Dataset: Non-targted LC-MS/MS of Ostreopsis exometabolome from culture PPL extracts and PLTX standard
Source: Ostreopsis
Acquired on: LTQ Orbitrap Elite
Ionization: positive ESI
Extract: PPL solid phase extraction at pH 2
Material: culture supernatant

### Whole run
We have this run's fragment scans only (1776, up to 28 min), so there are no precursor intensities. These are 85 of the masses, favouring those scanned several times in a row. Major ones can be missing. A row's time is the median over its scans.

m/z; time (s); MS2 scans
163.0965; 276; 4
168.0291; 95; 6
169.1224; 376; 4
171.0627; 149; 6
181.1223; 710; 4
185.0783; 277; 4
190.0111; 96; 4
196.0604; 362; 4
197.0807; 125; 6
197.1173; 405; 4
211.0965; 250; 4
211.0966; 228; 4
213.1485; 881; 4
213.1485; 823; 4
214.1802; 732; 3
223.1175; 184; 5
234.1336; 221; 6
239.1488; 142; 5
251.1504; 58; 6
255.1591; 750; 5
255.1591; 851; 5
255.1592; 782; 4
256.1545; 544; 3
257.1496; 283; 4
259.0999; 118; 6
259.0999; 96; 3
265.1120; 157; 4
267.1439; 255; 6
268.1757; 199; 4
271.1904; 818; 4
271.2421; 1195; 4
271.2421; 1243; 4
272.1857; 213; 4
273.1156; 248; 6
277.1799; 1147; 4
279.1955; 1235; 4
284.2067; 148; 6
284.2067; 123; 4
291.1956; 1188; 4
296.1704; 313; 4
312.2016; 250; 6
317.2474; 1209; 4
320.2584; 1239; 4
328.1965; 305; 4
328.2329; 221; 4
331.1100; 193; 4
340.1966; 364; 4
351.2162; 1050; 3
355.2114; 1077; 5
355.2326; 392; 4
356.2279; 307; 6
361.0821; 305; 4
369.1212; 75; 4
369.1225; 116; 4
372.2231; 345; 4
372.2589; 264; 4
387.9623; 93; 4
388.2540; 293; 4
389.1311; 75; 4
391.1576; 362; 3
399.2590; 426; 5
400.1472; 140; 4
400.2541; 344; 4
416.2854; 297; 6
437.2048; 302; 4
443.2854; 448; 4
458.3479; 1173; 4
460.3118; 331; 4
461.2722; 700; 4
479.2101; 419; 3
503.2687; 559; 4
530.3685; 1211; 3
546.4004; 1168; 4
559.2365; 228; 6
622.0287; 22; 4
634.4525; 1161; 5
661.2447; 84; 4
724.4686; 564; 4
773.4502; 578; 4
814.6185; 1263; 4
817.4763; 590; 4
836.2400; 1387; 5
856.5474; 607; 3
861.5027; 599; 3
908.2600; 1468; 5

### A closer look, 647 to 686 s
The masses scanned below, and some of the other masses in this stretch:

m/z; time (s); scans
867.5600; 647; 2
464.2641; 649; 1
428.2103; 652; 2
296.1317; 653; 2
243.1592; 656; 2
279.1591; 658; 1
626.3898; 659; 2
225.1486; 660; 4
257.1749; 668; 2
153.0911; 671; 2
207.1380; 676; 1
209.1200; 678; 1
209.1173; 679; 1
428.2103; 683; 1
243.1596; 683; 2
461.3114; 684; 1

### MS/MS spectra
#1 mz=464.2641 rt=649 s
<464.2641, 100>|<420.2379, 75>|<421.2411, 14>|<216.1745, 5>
Tentative formulas, best first: C25H38NO7+ 0.35. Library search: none.

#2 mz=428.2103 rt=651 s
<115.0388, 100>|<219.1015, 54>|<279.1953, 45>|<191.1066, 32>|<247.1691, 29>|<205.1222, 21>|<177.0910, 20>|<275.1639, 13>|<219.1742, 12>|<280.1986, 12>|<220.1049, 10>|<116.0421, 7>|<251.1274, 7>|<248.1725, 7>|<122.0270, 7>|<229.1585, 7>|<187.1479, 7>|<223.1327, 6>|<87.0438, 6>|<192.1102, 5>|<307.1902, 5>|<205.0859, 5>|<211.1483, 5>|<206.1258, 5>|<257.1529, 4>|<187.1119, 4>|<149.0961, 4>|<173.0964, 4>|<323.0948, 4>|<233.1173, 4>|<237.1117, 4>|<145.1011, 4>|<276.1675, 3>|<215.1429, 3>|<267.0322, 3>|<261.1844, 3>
Ion formula probably C21H34NO6S+.
Fragment ions:
- 87.0438: C4H7O2+
- 115.0388: C5H7O3+
- 122.0270: C3H8NO2S+
- 177.0910: C11H13O2+
- 187.1119: C13H15O+
- 187.1479: C14H19+
- 191.1066: C12H15O2+
- 205.0859: C12H13O3+
- 205.1222: C13H17O2+
- 211.1483: C16H19+
- 219.1015: C13H15O3+
- 219.1742: C15H23O+
- 223.1327: C13H19O3+
- 229.1585: C16H21O+
- 247.1691: C16H23O2+
- 251.1274: C14H19O4+
- 257.1529: C17H21O2+
- 275.1639: C17H23O3+
- 279.1953: C17H27O3+
- 307.1902: C18H27O4+

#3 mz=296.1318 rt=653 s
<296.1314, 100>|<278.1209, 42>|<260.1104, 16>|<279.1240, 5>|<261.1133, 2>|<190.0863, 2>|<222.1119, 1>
C15H22NO3S+; most likely C15H21NO3S as [M+H]+. No structure assigned.
Fragment ions:
- 260.1104: C15H18NOS+
- 278.1209: C15H20NO2S+
- 296.1314: C15H22NO3S+ (precursor)

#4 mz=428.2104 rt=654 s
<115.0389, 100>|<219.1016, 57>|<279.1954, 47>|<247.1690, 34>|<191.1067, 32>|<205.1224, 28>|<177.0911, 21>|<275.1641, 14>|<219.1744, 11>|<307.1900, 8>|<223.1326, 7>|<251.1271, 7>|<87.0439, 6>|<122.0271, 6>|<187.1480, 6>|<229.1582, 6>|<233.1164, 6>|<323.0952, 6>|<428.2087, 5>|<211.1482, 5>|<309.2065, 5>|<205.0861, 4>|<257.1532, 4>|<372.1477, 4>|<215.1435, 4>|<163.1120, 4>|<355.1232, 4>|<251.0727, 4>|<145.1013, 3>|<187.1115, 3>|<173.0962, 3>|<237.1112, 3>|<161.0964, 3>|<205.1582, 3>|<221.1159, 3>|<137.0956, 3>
Ion formula probably C21H34NO6S+.
Fragment ions:
- 87.0439: C4H7O2+
- 115.0389: C5H7O3+
- 122.0271: C3H8NO2S+
- 177.0911: C11H13O2+
- 187.1480: C14H19+
- 191.1067: C12H15O2+
- 205.0861: C12H13O3+
- 205.1224: C13H17O2+
- 211.1482: C16H19+
- 219.1016: C13H15O3+
- 219.1744: C15H23O+
- 223.1326: C13H19O3+
- 229.1582: C16H21O+
- 233.1164: C14H17O3+
- 247.1690: C16H23O2+
- 251.1271: C14H19O4+
- 257.1532: C17H21O2+
- 275.1641: C17H23O3+
- 279.1954: C17H27O3+
- 307.1900: C18H27O4+
- 309.2065: C18H29O4+
- 372.1477: C17H26NO6S+
- 428.2087: C21H34NO6S+ (precursor)

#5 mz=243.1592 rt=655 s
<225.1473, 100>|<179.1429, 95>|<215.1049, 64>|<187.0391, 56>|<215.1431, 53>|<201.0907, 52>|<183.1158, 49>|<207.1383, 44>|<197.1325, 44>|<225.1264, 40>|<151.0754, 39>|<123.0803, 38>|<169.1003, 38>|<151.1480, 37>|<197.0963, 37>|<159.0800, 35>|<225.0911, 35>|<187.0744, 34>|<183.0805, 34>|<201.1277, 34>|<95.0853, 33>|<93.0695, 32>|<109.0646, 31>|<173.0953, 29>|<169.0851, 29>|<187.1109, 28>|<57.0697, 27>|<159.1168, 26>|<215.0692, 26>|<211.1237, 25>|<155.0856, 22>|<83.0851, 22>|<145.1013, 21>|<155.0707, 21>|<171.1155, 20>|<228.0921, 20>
C13H23O4+; most likely C13H22O4 as [M+H]+. No structure assigned.

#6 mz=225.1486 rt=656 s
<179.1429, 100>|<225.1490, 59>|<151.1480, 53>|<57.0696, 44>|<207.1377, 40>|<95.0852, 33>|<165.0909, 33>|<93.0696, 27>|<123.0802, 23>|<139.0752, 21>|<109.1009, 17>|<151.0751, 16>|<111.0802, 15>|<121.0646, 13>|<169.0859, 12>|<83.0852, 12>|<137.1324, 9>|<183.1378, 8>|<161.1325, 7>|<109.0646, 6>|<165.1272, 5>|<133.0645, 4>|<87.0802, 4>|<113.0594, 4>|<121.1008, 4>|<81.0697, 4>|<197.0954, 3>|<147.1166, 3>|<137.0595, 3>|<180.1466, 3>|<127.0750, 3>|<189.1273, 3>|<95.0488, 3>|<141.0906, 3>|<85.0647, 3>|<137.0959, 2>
Ion formula C13H21O3+; adduct and structure open.
Fragment ions:
- 57.0696: C4H9+
- 83.0852: C6H11+
- 87.0802: C5H11O+
- 93.0696: C7H9+
- 95.0852: C7H11+
- 109.0646: C7H9O+
- 109.1009: C8H13+
- 111.0802: C7H11O+
- 113.0594: C6H9O2+
- 121.0646: C8H9O+
- 123.0802: C8H11O+
- 137.1324: C10H17+
- 139.0752: C8H11O2+
- 151.0751: C9H11O2+
- 151.1480: C11H19+
- 161.1325: C12H17+
- 165.0909: C10H13O2+
- 165.1272: C11H17O+
- 169.0859: C9H13O3+
- 179.1429: C12H19O+
- 183.1378: C11H19O2+
- 207.1377: C13H19O2+
- 225.1490: C13H21O3+ (precursor)

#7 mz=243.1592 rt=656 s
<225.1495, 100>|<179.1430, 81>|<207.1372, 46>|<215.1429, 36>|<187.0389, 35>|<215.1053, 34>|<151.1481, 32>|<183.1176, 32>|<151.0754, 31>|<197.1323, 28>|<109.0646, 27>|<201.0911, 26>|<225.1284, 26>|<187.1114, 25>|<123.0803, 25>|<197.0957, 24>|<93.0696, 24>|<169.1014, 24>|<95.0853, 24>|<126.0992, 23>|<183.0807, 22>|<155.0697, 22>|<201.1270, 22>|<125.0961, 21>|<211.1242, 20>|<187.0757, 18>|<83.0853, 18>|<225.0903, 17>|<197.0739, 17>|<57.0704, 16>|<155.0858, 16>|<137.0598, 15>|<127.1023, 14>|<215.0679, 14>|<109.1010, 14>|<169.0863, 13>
Ion formula probably C13H23O4+.

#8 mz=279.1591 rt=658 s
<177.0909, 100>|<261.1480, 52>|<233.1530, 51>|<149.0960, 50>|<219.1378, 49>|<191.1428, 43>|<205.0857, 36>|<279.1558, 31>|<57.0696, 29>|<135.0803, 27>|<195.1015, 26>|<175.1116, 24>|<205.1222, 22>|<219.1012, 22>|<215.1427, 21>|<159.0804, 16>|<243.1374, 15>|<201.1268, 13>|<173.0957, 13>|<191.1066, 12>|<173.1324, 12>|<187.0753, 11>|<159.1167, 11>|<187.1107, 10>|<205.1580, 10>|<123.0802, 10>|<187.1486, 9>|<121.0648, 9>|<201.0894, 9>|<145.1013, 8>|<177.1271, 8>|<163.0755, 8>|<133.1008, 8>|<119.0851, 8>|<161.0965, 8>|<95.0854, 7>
Level 3: related to the [M+H]+ ion of Terrecyclic Acid, C=C1C(=O)CC2C3CCC(C(=O)O)C12CC3(C)C, with +CH2O (+30.0106 Da). 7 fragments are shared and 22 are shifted. So [M+H]+ of C16H22O4. The scaffold is a hypothesis.
Fragment ions:
- 95.0854: C7H11+
- 119.0851: C9H11+
- 123.0802: C8H11O+
- 133.1008: C10H13+
- 135.0803: C9H11O+
- 145.1013: C11H13+
- 149.0960: C10H13O+
- 159.1167: C12H15+
- 161.0965: C11H13O+
- 163.0755: C10H11O2+
- 173.0957: C12H13O+
- 175.1116: C12H15O+
- 177.0909: C11H13O2+
- 177.1271: C12H17O+
- 187.1107: C13H15O+
- 187.1486: C14H19+
- 191.1066: C12H15O2+
- 191.1428: C13H19O+
- 195.1015: C11H15O3+
- 201.1268: C14H17O+
- 205.0857: C12H13O3+
- 205.1222: C13H17O2+
- 205.1580: C14H21O+
- 215.1427: C15H19O+
- 219.1378: C14H19O2+
- 233.1530: C15H21O2+
- 243.1374: C16H19O2+
- 261.1480: C16H21O3+
- 279.1558: C16H23O4+ (precursor)

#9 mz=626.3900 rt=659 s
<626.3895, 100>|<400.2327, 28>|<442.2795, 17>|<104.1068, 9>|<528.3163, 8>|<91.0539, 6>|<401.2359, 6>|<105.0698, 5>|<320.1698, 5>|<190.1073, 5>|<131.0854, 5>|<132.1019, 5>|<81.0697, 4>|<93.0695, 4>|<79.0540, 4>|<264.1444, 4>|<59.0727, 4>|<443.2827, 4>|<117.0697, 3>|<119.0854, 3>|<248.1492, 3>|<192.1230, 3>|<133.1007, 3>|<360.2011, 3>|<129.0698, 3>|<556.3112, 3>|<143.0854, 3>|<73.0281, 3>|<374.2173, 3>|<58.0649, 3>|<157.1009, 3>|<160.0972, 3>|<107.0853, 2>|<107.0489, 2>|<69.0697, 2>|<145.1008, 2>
Tentative formulas, best first: C33H56NO10+ 0.82. Under C33H56NO10+: assigned product ions: 556.3112 C28H46NO10+, 528.3163 C27H46NO9+, 442.2795 C23H40NO7+, 400.2327 C20H34NO7+, 374.2173 C18H32NO7+, 360.2011 C17H30NO7+, 320.1698 C14H26NO7+, 264.1444 C11H22NO6+, 248.1492 C11H22NO5+, 192.1230 C8H18NO4+, 190.1073 C8H16NO4+, 160.0972 C7H14NO3+, 157.1009 C12H13+, 145.1008 C11H13+, 143.0854 C11H11+, 133.1007 C10H13+, 131.0854 C10H11+, 129.0698 C10H9+, 119.0854 C9H11+, 117.0697 C9H9+, 107.0853 C8H11+, 107.0489 C7H7O+, 105.0698 C8H9+, 93.0695 C7H9+, 91.0539 C7H7+, 81.0697 C6H9+, 79.0540 C6H7+, 73.0281 C3H5O2+, 69.0697 C5H9+. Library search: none.

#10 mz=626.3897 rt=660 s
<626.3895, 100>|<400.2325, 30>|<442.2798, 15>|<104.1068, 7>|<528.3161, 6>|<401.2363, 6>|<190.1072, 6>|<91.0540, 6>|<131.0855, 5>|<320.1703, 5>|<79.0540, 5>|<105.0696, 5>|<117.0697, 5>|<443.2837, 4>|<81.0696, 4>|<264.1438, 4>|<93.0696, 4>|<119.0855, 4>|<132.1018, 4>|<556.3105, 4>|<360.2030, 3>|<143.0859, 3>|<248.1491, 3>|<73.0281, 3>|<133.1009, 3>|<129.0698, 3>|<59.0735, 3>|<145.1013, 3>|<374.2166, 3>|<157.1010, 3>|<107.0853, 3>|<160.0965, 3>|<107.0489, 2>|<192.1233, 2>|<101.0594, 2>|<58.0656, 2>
Tentative formulas, best first: C33H56NO10+ 0.82. Under C33H56NO10+: fragment formulas: 556.3105 C28H46NO10+, 528.3161 C27H46NO9+, 442.2798 C23H40NO7+, 400.2325 C20H34NO7+, 374.2166 C18H32NO7+, 320.1703 C14H26NO7+, 264.1438 C11H22NO6+, 248.1491 C11H22NO5+, 192.1233 C8H18NO4+, 190.1072 C8H16NO4+, 160.0965 C7H14NO3+, 157.1010 C12H13+, 145.1013 C11H13+, 143.0859 C11H11+, 133.1009 C10H13+, 131.0855 C10H11+, 129.0698 C10H9+, 119.0855 C9H11+, 117.0697 C9H9+, 107.0853 C8H11+, 107.0489 C7H7O+, 105.0696 C8H9+, 101.0594 C5H9O2+, 93.0696 C7H9+, 91.0540 C7H7+, 81.0696 C6H9+, 79.0540 C6H7+, 73.0281 C3H5O2+. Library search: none.

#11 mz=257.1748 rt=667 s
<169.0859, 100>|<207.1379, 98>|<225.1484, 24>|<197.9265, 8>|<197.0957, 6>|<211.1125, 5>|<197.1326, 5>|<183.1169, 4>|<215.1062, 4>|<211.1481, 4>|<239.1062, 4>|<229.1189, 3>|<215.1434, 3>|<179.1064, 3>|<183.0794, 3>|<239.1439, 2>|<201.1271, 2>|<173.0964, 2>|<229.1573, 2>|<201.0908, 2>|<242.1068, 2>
C14H25O4+; most likely C14H24O4 as [M+H]+. No structure assigned.
Fragment ions:
- 169.0859: C9H13O3+
- 207.1379: C13H19O2+
- 225.1484: C13H21O3+

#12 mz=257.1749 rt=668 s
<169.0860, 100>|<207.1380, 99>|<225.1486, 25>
C14H25O4+; most likely C14H24O4 as [M+H]+. No structure assigned.
Fragment ions:
- 169.0860: C9H13O3+
- 207.1380: C13H19O2+
- 225.1486: C13H21O3+

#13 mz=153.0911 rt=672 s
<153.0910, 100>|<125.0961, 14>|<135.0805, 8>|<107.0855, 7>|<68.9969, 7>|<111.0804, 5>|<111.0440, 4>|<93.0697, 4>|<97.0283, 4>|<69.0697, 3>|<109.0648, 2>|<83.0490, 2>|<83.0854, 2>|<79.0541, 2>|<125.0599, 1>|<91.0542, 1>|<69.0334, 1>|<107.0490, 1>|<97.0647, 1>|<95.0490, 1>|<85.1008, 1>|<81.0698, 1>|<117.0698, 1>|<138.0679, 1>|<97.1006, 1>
C9H13O2+; most likely C9H12O2 as [M+H]+. No structure assigned.
Fragment ions:
- 68.9969: C3HO2+
- 69.0334: C4H5O+
- 69.0697: C5H9+
- 79.0541: C6H7+
- 81.0698: C6H9+
- 83.0490: C5H7O+
- 83.0854: C6H11+
- 91.0542: C7H7+
- 93.0697: C7H9+
- 95.0490: C6H7O+
- 97.0283: C5H5O2+
- 97.0647: C6H9O+
- 97.1006: C7H13+
- 107.0490: C7H7O+
- 107.0855: C8H11+
- 109.0648: C7H9O+
- 111.0440: C6H7O2+
- 111.0804: C7H11O+
- 117.0698: C9H9+
- 125.0599: C7H9O2+
- 125.0961: C8H13O+
- 135.0805: C9H11O+
- 153.0910: C9H13O2+ (precursor)

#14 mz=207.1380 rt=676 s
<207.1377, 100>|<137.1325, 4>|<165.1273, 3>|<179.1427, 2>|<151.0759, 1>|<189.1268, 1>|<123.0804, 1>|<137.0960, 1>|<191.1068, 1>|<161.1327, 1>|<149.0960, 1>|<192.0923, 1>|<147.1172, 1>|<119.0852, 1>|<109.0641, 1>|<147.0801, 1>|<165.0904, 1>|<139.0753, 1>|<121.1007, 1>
Ion formula C13H19O2+; adduct and structure open.
Fragment ions:
- 109.0641: C7H9O+
- 119.0852: C9H11+
- 121.1007: C9H13+
- 123.0804: C8H11O+
- 137.0960: C9H13O+
- 137.1325: C10H17+
- 139.0753: C8H11O2+
- 147.0801: C10H11O+
- 147.1172: C11H15+
- 149.0960: C10H13O+
- 151.0759: C9H11O2+
- 161.1327: C12H17+
- 165.0904: C10H13O2+
- 165.1273: C11H17O+
- 179.1427: C12H19O+
- 189.1268: C13H17O+
- 191.1068: C12H15O2+
- 207.1377: C13H19O2+ (precursor)

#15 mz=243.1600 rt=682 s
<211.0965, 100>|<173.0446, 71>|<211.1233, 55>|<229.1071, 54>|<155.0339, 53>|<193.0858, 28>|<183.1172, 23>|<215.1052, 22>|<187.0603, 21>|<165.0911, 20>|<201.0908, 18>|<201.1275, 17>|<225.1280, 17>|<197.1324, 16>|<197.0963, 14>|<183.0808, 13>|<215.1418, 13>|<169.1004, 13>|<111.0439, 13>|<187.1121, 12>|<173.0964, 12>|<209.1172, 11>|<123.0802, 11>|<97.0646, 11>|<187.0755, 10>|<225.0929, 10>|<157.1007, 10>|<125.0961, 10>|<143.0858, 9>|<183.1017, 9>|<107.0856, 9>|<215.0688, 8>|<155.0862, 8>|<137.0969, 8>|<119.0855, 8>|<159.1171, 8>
Low-mass fragments fit 125.0961 C8H13O+, 123.0802 C8H11O+, 111.0439 C6H7O2+, 107.0856 C8H11+, 97.0646 C6H9O+. Formula: undetermined. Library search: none.

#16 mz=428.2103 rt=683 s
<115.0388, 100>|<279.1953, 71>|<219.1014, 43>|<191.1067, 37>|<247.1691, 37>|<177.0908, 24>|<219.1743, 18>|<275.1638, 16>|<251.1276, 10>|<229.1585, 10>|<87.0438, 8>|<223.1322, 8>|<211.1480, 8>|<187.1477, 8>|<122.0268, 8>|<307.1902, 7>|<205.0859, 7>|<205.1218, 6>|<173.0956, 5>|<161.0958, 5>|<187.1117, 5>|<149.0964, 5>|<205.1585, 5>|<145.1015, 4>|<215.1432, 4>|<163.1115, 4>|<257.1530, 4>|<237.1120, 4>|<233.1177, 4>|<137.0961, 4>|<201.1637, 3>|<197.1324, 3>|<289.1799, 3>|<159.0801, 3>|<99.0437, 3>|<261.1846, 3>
Ion formula probably C21H34NO6S+.
Fragment ions:
- 87.0438: C4H7O2+
- 115.0388: C5H7O3+
- 122.0268: C3H8NO2S+
- 145.1015: C11H13+
- 149.0964: C10H13O+
- 161.0958: C11H13O+
- 163.1115: C11H15O+
- 173.0956: C12H13O+
- 177.0908: C11H13O2+
- 187.1117: C13H15O+
- 187.1477: C14H19+
- 191.1067: C12H15O2+
- 205.0859: C12H13O3+
- 205.1218: C13H17O2+
- 205.1585: C14H21O+
- 211.1480: C16H19+
- 215.1432: C15H19O+
- 219.1014: C13H15O3+
- 219.1743: C15H23O+
- 223.1322: C13H19O3+
- 229.1585: C16H21O+
- 237.1120: C13H17O4+
- 247.1691: C16H23O2+
- 251.1276: C14H19O4+
- 257.1530: C17H21O2+
- 275.1638: C17H23O3+
- 279.1953: C17H27O3+
- 307.1902: C18H27O4+

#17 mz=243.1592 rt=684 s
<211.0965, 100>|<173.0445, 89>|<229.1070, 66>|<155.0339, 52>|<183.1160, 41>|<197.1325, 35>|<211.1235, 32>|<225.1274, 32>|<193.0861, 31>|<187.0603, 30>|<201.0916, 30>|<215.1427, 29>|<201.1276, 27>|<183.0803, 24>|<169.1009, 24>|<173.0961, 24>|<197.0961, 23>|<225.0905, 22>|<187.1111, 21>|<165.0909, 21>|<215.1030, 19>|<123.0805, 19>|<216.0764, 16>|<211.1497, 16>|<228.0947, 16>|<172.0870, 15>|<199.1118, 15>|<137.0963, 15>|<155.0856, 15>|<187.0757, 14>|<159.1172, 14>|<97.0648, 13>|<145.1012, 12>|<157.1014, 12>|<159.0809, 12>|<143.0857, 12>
Ion formula probably C13H23O4+. Another ion of the same compound would help confirm this.

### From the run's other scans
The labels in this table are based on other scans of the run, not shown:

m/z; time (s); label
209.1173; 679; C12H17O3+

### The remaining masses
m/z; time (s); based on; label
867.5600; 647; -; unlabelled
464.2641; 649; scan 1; unlabelled
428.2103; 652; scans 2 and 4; tentatively C21H34NO6S+
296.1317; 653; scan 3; probably C15H21NO3S [M+H]+
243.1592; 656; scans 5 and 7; probably C13H22O4 [M+H]+
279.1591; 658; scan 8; probably C16H22O4 [M+H]+
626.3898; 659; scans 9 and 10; unlabelled
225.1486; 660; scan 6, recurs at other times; C13H21O3+ (perhaps background, or a peak's tail)
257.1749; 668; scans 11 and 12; probably C14H24O4 [M+H]+
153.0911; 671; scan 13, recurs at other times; probably C9H12O2 [M+H]+ (perhaps background, or a peak's tail)
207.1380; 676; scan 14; C13H19O2+
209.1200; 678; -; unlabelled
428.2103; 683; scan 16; tentatively C21H34NO6S+
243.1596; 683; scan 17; tentatively C13H23O4+
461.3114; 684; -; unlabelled